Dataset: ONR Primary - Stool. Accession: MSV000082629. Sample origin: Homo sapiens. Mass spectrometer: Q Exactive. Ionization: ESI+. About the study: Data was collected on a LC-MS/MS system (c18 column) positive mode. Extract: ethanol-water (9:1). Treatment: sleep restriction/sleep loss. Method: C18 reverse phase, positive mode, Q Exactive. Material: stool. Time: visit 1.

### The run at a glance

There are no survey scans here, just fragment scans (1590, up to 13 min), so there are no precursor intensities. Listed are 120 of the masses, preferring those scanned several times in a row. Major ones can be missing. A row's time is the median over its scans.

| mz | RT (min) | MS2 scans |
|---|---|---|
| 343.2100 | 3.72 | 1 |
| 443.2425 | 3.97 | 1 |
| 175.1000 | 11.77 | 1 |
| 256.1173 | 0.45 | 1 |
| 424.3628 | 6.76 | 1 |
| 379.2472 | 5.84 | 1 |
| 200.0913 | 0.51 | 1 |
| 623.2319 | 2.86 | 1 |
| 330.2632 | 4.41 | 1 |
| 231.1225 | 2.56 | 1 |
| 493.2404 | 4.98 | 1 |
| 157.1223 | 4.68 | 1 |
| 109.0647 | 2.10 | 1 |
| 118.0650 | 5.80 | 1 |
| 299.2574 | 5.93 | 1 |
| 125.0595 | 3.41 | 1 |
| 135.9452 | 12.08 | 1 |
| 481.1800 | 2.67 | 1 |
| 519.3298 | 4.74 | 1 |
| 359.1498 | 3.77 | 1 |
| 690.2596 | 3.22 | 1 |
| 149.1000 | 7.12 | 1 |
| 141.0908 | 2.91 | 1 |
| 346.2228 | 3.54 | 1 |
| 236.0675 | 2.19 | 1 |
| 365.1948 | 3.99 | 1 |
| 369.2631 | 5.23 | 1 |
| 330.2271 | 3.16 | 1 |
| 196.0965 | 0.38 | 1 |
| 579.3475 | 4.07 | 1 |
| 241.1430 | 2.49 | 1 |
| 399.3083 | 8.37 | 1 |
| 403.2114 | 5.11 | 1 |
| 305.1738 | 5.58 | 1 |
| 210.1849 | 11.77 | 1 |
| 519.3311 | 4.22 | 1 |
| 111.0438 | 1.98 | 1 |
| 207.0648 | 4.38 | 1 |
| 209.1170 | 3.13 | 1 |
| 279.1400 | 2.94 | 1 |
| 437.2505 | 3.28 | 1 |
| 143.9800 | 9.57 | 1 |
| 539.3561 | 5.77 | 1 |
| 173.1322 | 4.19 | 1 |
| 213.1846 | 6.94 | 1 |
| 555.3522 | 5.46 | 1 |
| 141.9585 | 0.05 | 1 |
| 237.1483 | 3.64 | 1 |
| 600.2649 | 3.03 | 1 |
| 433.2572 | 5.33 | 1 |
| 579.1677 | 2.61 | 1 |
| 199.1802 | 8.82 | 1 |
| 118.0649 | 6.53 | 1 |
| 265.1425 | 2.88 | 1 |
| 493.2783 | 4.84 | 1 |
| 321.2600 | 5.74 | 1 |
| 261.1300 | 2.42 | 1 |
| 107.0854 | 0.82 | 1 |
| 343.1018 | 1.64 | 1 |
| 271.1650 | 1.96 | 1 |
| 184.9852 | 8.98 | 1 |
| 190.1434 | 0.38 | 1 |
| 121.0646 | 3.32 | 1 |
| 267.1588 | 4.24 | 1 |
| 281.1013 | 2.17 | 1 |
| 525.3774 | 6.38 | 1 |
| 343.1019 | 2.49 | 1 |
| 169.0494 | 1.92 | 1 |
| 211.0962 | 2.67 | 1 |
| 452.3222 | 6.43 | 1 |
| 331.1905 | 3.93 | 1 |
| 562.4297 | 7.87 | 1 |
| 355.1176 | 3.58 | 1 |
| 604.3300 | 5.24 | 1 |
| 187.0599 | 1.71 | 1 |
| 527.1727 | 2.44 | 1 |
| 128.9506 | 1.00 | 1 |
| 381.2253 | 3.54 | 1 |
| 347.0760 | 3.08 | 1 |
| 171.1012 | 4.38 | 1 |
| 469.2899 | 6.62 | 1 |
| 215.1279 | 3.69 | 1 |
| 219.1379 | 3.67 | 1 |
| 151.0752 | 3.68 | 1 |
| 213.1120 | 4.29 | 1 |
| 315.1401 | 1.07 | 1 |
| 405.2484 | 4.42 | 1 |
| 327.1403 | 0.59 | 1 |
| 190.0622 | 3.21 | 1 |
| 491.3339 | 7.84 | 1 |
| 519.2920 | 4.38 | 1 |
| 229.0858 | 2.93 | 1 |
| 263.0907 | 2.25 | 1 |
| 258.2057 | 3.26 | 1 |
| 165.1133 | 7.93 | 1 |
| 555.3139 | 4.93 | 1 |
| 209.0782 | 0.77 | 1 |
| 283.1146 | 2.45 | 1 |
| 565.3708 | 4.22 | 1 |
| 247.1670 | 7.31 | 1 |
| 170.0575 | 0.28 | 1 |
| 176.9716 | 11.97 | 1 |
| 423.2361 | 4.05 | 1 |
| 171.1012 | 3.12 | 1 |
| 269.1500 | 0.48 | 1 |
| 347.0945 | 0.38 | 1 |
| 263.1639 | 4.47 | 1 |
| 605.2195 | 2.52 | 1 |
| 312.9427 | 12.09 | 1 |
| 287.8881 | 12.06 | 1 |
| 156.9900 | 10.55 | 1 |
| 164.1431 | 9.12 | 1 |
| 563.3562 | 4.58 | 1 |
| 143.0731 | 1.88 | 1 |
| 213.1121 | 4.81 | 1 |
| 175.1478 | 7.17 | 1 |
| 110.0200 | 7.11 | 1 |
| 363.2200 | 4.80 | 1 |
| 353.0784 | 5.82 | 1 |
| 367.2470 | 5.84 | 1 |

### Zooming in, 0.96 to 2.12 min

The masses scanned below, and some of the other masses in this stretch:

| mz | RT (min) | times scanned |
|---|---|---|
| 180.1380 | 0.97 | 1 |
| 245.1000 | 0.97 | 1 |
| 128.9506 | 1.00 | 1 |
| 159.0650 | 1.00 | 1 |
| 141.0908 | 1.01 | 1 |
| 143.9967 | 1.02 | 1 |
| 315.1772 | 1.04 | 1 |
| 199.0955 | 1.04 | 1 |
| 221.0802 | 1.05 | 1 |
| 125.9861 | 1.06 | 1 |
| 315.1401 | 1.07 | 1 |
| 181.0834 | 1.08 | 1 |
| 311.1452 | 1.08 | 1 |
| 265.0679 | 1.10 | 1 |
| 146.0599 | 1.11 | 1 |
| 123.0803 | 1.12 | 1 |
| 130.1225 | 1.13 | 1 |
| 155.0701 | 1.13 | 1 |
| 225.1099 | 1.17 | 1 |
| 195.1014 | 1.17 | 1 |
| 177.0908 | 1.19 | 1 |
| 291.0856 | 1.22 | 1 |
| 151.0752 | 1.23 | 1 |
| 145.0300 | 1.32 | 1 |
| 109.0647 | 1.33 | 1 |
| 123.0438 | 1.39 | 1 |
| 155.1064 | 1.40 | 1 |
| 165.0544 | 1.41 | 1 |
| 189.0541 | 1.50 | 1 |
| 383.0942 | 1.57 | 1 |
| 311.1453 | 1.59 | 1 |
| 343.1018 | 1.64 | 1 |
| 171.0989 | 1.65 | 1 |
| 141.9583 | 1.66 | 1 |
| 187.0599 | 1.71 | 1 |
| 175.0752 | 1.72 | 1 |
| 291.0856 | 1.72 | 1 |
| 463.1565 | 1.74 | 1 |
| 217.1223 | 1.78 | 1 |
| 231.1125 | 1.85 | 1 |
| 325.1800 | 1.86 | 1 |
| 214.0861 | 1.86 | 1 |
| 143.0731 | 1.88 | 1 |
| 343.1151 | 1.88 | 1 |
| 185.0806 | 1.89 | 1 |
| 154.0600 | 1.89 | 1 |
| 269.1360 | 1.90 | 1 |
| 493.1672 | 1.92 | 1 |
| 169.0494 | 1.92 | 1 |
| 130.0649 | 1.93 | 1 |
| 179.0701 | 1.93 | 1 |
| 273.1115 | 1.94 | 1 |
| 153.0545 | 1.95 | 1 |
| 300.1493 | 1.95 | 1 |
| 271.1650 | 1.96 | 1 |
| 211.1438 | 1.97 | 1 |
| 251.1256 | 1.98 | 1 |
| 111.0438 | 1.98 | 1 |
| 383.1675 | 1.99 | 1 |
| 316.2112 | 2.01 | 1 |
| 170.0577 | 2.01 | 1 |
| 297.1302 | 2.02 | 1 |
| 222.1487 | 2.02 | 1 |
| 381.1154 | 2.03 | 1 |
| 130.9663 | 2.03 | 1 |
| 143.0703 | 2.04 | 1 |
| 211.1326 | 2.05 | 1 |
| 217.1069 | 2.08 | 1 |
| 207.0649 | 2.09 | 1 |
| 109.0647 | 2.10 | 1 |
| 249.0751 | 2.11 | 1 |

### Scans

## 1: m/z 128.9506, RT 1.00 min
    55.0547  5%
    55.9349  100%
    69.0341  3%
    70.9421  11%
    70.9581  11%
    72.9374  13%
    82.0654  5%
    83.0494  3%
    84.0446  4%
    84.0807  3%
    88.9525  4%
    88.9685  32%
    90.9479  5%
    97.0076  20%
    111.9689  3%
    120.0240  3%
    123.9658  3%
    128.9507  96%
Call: Likely inorganic or metal-containing ion.

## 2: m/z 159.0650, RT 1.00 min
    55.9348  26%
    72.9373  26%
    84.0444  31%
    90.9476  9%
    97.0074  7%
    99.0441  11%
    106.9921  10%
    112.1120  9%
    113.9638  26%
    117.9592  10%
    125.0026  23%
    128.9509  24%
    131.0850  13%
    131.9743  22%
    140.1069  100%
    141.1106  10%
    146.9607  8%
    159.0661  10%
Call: Tentative composition C7H11O4+. This ion alone may not settle the call. Much of the strong signal is not assigned to this ion.

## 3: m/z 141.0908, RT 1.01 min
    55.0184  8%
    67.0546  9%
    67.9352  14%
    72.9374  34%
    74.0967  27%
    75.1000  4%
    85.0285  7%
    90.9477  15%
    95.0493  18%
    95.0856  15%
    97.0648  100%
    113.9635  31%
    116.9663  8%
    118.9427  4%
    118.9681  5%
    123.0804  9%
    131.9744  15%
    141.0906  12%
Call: Composition C8H13O2+; not identified further.

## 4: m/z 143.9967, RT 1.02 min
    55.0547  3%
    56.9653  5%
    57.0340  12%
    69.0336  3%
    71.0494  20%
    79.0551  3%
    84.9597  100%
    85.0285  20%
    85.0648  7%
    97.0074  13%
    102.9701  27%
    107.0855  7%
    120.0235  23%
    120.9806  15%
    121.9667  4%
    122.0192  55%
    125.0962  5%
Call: Formula: undetermined. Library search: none.

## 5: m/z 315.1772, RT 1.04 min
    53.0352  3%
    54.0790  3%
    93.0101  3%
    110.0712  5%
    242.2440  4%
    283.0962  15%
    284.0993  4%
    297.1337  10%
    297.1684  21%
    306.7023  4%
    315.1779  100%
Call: Tentative composition C14H28NaO6+.

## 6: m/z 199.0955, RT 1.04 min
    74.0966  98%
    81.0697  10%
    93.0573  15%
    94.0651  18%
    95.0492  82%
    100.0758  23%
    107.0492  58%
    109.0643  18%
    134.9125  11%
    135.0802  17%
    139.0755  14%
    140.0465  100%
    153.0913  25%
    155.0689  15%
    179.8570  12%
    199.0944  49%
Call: Tentative composition C10H15O4+. This ion alone may not settle the call.
Peak assignments:
  m/z 199.0944 precursor
  m/z 153.0913 C9H13O2+ (loss of CH2O2)
  m/z 140.0465 C7H8O3+•
  m/z 139.0755 C8H11O2+ (loss of C2H4O2)
  m/z 109.0643 C7H9O+ (loss of C3H6O3)
  m/z 107.0492 C7H7O+ (loss of C3H8O3)
  m/z 95.0492 C6H7O+
  m/z 81.0697 C6H9+

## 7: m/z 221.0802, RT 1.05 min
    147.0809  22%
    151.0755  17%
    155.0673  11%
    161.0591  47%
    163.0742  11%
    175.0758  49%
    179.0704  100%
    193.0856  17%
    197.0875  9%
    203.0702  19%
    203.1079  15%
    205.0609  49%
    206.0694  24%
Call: Composition C12H13O4+; not identified further. This scan alone may not settle the call.
Peak assignments:
  m/z 203.0702 C12H11O3+ (loss of H2O)
  m/z 193.0856 C11H13O3+ (loss of CO)
  m/z 179.0704 C10H11O3+ (loss of C2H2O)
  m/z 175.0758 C11H11O2+ (loss of CH2O2)
  m/z 161.0591 C10H9O2+ (loss of C2H4O2)
  m/z 151.0755 C9H11O2+ (loss of C3H2O2)
  m/z 147.0809 C10H11O+ (loss of C2H2O3)

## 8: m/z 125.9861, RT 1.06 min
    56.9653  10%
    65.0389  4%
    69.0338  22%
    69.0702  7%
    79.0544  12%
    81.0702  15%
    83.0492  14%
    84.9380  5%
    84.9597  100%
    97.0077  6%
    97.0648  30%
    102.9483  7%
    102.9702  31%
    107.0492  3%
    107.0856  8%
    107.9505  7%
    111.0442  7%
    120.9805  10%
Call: Reads as calcium adduct ion (CaC3H4NO2+). This scan alone may not settle the call.

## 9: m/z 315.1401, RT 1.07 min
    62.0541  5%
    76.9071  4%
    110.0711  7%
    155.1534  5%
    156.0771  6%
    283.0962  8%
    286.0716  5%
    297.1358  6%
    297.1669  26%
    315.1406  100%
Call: Low-mass fragments fit 156.0771 C6H10N3O2+, 110.0711 C5H8N3+. Formula: undetermined. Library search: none.

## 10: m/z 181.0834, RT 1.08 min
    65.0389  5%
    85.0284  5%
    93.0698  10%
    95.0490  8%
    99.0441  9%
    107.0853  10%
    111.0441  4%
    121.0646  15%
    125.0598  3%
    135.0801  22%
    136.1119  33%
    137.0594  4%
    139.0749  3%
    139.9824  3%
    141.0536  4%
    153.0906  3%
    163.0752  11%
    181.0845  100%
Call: Tentative composition C8H14NaO3+. The call may need more than this one scan.

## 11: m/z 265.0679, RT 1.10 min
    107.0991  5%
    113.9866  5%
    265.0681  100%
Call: Composition C11H14NaO6+; not identified further. This ion alone may not settle the call.

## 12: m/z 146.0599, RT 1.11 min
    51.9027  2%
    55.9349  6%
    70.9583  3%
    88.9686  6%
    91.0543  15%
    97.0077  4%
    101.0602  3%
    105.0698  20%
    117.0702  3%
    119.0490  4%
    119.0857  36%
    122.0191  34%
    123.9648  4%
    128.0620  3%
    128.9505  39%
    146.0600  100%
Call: Composition C9H8NO+; not identified further. This scan alone may not settle the call.

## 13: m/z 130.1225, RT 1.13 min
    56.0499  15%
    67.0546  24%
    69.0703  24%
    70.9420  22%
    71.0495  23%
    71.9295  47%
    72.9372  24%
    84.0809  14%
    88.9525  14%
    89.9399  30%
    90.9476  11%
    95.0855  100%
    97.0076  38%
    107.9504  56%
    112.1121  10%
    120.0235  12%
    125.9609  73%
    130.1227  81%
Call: C7H16NO+; most likely C7H15NO as [M+H]+. No structure assigned.

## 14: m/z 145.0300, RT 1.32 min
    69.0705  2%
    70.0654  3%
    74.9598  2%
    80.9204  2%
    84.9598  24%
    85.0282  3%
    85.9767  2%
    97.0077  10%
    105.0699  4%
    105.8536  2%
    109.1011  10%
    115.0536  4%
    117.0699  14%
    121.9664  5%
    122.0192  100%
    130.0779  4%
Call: Formula: undetermined. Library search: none.

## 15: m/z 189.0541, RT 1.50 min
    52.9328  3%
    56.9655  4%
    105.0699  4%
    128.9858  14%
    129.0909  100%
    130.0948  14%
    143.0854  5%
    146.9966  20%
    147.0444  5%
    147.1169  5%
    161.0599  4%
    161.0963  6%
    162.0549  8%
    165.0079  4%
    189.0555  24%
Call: Tentative composition C11H9O3+. This ion alone may not settle the call. Much of the strong signal is not assigned to this ion.

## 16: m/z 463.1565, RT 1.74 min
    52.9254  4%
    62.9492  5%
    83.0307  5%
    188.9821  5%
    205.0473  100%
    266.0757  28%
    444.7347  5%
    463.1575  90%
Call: Tentative composition C21H28NaO10+.
Peak assignments:
  m/z 463.1575 precursor
  m/z 266.0757 C11H15NaO6+•
  m/z 205.0473 C9H10NaO4+

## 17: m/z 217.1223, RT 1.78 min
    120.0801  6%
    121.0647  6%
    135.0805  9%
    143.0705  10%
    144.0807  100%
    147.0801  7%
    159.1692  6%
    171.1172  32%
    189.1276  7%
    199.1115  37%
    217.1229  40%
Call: Composition C14H17O2+; not identified further.

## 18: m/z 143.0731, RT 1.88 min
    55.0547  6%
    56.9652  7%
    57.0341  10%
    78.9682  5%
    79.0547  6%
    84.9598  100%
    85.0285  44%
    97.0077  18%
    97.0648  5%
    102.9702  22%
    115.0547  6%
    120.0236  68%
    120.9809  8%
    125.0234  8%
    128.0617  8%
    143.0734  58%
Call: Low-mass fragments fit 115.0547 C9H7+. Formula: undetermined. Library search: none.

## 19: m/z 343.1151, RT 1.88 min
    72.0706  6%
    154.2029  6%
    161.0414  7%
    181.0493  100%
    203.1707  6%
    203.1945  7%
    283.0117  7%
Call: Tentative composition C17H20NaO6+.
Peak assignments:
  m/z 181.0493 C9H9O4+
  m/z 161.0414 C4H10NaO5+
Structure candidates for C17H20O6 [M+Na]+, most likely first:
  COC(=O)C1C(=O)CC(C)(O)C(C(=O)OC)C1c1ccccc1 (12%)
  other (88%)

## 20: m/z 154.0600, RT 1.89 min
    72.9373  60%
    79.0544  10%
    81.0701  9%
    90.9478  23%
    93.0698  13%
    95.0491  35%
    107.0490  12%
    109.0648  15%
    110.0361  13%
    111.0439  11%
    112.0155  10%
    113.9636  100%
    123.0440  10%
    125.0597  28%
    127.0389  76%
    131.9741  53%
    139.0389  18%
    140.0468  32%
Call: Low-mass fragments fit 111.0439 C6H7O2+. Formula: undetermined. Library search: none.

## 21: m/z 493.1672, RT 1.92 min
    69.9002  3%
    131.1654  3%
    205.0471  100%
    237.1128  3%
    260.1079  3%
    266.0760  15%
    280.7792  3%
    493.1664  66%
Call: C22H30NaO11+; most likely C22H30O11 as [M+Na]+. No structure assigned. This scan alone may not settle the call.
Peak assignments:
  m/z 493.1664 precursor
  m/z 266.0760 C11H15NaO6+•
  m/z 205.0471 C9H10NaO4+
Structure candidates for C22H30O11 [M+Na]+, most likely first:
  COc1cc(C(O)C(CO)Oc2c(OC)cc(C(O)C(O)CO)cc2OC)cc(OC)c1O (in silico) (16%)
  other (84%)

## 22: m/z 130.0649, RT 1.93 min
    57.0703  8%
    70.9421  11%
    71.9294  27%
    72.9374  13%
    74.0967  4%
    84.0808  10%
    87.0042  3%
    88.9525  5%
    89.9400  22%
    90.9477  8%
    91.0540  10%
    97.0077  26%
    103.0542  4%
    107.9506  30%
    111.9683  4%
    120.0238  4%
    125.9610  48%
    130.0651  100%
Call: Tentative composition C9H8N+. Much of the strong signal is not assigned to this ion.

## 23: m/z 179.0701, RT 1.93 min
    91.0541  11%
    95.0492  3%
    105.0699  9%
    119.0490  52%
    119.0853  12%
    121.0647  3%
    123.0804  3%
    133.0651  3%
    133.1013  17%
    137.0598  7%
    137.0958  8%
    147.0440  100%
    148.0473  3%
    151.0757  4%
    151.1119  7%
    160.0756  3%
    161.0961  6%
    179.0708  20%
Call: [M+H]+ of C10H10O3; a weak lead is Methyl 4-hydroxycinnamate, COC(=O)C=Cc1ccc(O)cc1 or something close to it.
Peak assignments:
  m/z 179.0708 precursor
  m/z 147.0440 C9H7O2+ (loss of CH4O)
  m/z 137.0598 C8H9O2+ (loss of C2H2O)
  m/z 119.0490 C8H7O+ (loss of C2H4O2)
  m/z 105.0699 C8H9+ (loss of C2H2O3)
  m/z 91.0541 C7H7+ (loss of C3H4O3)
Structure candidates for C10H10O3 [M+H]+, most likely first:
  Methyl 4-hydroxycinnamate, COC(=O)C=Cc1ccc(O)cc1 (39%)
  Coniferyl aldehyde, COc1cc(C=CC=O)ccc1O (7%)
  other (54%)

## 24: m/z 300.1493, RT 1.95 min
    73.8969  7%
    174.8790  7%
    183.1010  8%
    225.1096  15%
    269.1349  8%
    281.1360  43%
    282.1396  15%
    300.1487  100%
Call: C13H24NaO6+; most likely C13H24O6 as [M+Na]+. No structure assigned. What was isolated is the M+1 isotope of that ion.

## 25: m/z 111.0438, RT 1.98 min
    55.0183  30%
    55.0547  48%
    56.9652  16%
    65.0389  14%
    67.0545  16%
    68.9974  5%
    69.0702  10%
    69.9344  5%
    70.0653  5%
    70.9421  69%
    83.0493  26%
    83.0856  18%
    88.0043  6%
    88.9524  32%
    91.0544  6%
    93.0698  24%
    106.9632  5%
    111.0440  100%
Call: Tentative composition C6H7O2+. Possibly formed in the source.

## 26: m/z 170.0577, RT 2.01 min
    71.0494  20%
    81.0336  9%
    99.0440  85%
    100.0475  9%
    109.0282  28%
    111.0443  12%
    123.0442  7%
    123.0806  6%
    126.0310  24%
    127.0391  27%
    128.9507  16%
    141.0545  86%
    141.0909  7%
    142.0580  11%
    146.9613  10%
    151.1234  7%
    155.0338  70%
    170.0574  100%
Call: Low-mass fragments fit 155.0338 C7H7O4+, 141.0545 C7H9O3+, 127.0391 C6H7O3+, 123.0442 C7H7O2+, 111.0443 C6H7O2+, 109.0282 C6H5O2+, 99.0440 C5H7O2+, 81.0336 C5H5O+, 71.0494 C4H7O+. Formula: undetermined. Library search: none.

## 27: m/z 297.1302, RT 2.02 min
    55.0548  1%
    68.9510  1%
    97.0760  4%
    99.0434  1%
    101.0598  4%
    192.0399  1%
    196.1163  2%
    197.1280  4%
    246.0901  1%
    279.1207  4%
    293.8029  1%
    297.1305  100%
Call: Mass differences fit H2O to 279.1207. Ranked ion formulas (unconfirmed): C11H17N6O4+, score 0.89. Top candidate: [M+H]+ of C11H16N6O4. If C11H17N6O4+: fragment formulas: 279.1207 C11H15N6O3+, 192.0399 C8H6N3O3+, 101.0598 C5H9O2+, 99.0434 C5H7O2+, 97.0760 C5H9N2+, 55.0548 C4H7+. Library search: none.

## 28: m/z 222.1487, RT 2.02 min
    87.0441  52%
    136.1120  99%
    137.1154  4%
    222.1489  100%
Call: Tentative composition C13H20NO2+.
Peak assignments:
  m/z 222.1489 precursor
  m/z 136.1120 C9H14N+ (loss of C4H6O2)
  m/z 87.0441 C4H7O2+

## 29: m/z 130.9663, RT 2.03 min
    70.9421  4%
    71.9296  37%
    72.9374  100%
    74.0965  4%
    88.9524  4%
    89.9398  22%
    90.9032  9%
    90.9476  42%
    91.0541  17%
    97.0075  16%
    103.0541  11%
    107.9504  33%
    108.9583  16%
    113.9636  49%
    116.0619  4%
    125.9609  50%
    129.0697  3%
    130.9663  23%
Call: Likely inorganic or metal-containing ion.

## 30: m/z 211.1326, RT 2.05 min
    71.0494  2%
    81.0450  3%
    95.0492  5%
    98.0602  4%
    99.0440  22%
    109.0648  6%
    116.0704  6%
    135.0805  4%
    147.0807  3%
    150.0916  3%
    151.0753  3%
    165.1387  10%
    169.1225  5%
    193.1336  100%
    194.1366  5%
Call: Tentative composition C12H19O3+. Much of the strong signal is not assigned to this ion.

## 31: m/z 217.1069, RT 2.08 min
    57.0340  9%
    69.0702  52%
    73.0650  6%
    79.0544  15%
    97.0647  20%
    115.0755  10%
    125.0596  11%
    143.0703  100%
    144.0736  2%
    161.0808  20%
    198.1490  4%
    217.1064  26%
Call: Tentative composition C10H17O5+.
Peak assignments:
  m/z 217.1064 precursor
  m/z 161.0808 C7H13O4+ (loss of C3H4O)
  m/z 143.0703 C7H11O3+ (loss of C3H6O2)
  m/z 125.0596 C7H9O2+ (loss of C3H8O3)
  m/z 115.0755 C6H11O2+
  m/z 97.0647 C6H9O+
  m/z 79.0544 C6H7+
  m/z 73.0650 C4H9O+
  m/z 69.0702 C5H9+
  m/z 57.0340 C3H5O+

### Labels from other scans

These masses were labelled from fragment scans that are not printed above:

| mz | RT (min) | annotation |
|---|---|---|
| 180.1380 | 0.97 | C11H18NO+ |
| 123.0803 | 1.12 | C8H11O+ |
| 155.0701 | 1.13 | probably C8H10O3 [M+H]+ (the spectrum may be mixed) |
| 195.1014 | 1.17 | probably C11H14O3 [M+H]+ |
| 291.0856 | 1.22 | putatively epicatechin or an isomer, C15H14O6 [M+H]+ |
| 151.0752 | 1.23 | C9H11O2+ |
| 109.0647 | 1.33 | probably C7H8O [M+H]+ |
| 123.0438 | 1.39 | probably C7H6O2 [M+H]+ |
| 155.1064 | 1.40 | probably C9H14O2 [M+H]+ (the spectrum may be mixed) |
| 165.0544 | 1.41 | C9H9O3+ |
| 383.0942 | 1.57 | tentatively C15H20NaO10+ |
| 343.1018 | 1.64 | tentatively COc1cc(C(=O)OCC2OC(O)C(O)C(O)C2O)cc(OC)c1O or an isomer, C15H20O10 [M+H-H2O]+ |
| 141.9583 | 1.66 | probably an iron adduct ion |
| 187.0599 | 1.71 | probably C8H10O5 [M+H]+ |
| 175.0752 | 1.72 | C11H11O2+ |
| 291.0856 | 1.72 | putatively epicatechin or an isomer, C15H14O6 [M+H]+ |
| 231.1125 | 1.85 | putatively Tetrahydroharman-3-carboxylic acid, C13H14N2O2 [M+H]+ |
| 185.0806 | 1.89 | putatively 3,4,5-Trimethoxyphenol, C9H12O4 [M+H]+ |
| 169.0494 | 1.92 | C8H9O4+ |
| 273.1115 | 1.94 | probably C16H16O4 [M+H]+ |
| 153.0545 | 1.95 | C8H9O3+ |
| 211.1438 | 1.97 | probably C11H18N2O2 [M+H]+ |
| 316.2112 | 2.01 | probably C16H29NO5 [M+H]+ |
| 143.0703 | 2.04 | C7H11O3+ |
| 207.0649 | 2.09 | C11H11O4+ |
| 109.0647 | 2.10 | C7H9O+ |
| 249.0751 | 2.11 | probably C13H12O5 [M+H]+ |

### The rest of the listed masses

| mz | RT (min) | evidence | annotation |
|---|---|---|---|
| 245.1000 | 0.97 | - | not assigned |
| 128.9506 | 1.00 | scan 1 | probably an inorganic or metal-containing ion |
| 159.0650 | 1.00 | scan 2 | tentatively C7H11O4+ (the spectrum may be mixed) |
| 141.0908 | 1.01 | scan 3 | probably C8H13O2+ |
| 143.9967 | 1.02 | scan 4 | not assigned |
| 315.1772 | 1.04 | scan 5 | tentatively C14H28NaO6+ |
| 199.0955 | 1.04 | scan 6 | tentatively C10H15O4+ |
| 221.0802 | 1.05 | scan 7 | probably C12H13O4+ |
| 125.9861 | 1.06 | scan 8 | probably a calcium adduct ion |
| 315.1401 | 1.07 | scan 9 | not assigned |
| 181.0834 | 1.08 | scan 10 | tentatively C8H14NaO3+ |
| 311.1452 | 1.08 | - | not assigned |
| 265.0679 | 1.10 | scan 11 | probably C11H14NaO6+ |
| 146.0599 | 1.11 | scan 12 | probably C9H8NO+ |
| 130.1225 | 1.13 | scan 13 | probably C7H15NO [M+H]+ |
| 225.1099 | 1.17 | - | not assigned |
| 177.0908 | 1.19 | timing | probably [M+H-H2O]+ of the molecule that gives 195.1014 (C11H14O3) |
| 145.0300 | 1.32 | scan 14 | not assigned |
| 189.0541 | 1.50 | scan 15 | tentatively C11H9O3+ (the spectrum may be mixed) |
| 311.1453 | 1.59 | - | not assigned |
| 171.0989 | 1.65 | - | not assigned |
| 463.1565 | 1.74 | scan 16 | tentatively C21H28NaO10+ |
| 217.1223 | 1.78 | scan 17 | probably C14H17O2+ |
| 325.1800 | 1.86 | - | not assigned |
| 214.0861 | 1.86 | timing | probably [M+H-NH3]+ of the molecule that gives 231.1125 (putatively Tetrahydroharman-3-carboxylic acid) |
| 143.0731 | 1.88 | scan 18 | not assigned |
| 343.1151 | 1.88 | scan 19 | tentatively C17H20NaO6+ |
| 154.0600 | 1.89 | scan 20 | not assigned |
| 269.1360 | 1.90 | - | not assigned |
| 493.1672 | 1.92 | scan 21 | probably C22H30O11 [M+Na]+ |
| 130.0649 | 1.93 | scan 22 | tentatively C9H8N+ (the spectrum may be mixed) |
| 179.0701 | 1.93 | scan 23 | tentatively Methyl 4-hydroxycinnamate or an isomer, C10H10O3 [M+H]+ |
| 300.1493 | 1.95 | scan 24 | perhaps an isotope peak of C13H24NaO6+ |
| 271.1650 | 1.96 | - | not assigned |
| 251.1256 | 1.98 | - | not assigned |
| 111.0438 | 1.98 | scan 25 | tentatively C6H7O2+ |
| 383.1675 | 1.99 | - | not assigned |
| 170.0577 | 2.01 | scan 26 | not assigned |
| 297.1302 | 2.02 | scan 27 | not assigned |
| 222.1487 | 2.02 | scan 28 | tentatively C13H20NO2+ |
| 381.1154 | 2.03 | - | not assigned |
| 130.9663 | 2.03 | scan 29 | probably an inorganic or metal-containing ion |
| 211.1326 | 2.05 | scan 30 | tentatively C12H19O3+ (the spectrum may be mixed) |
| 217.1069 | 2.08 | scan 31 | tentatively C10H17O5+ |

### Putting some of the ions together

- At 1.17 min, 2 masses probably come from one molecule, C11H14O3: 195.1014 [M+H]+ and 177.0908 [M+H-H2O]+.
- At 1.85 min, 2 masses probably come from one molecule, putatively Tetrahydroharman-3-carboxylic acid (C13H14N2O2): 231.1125 [M+H]+ and 214.0861 [M+H-NH3]+.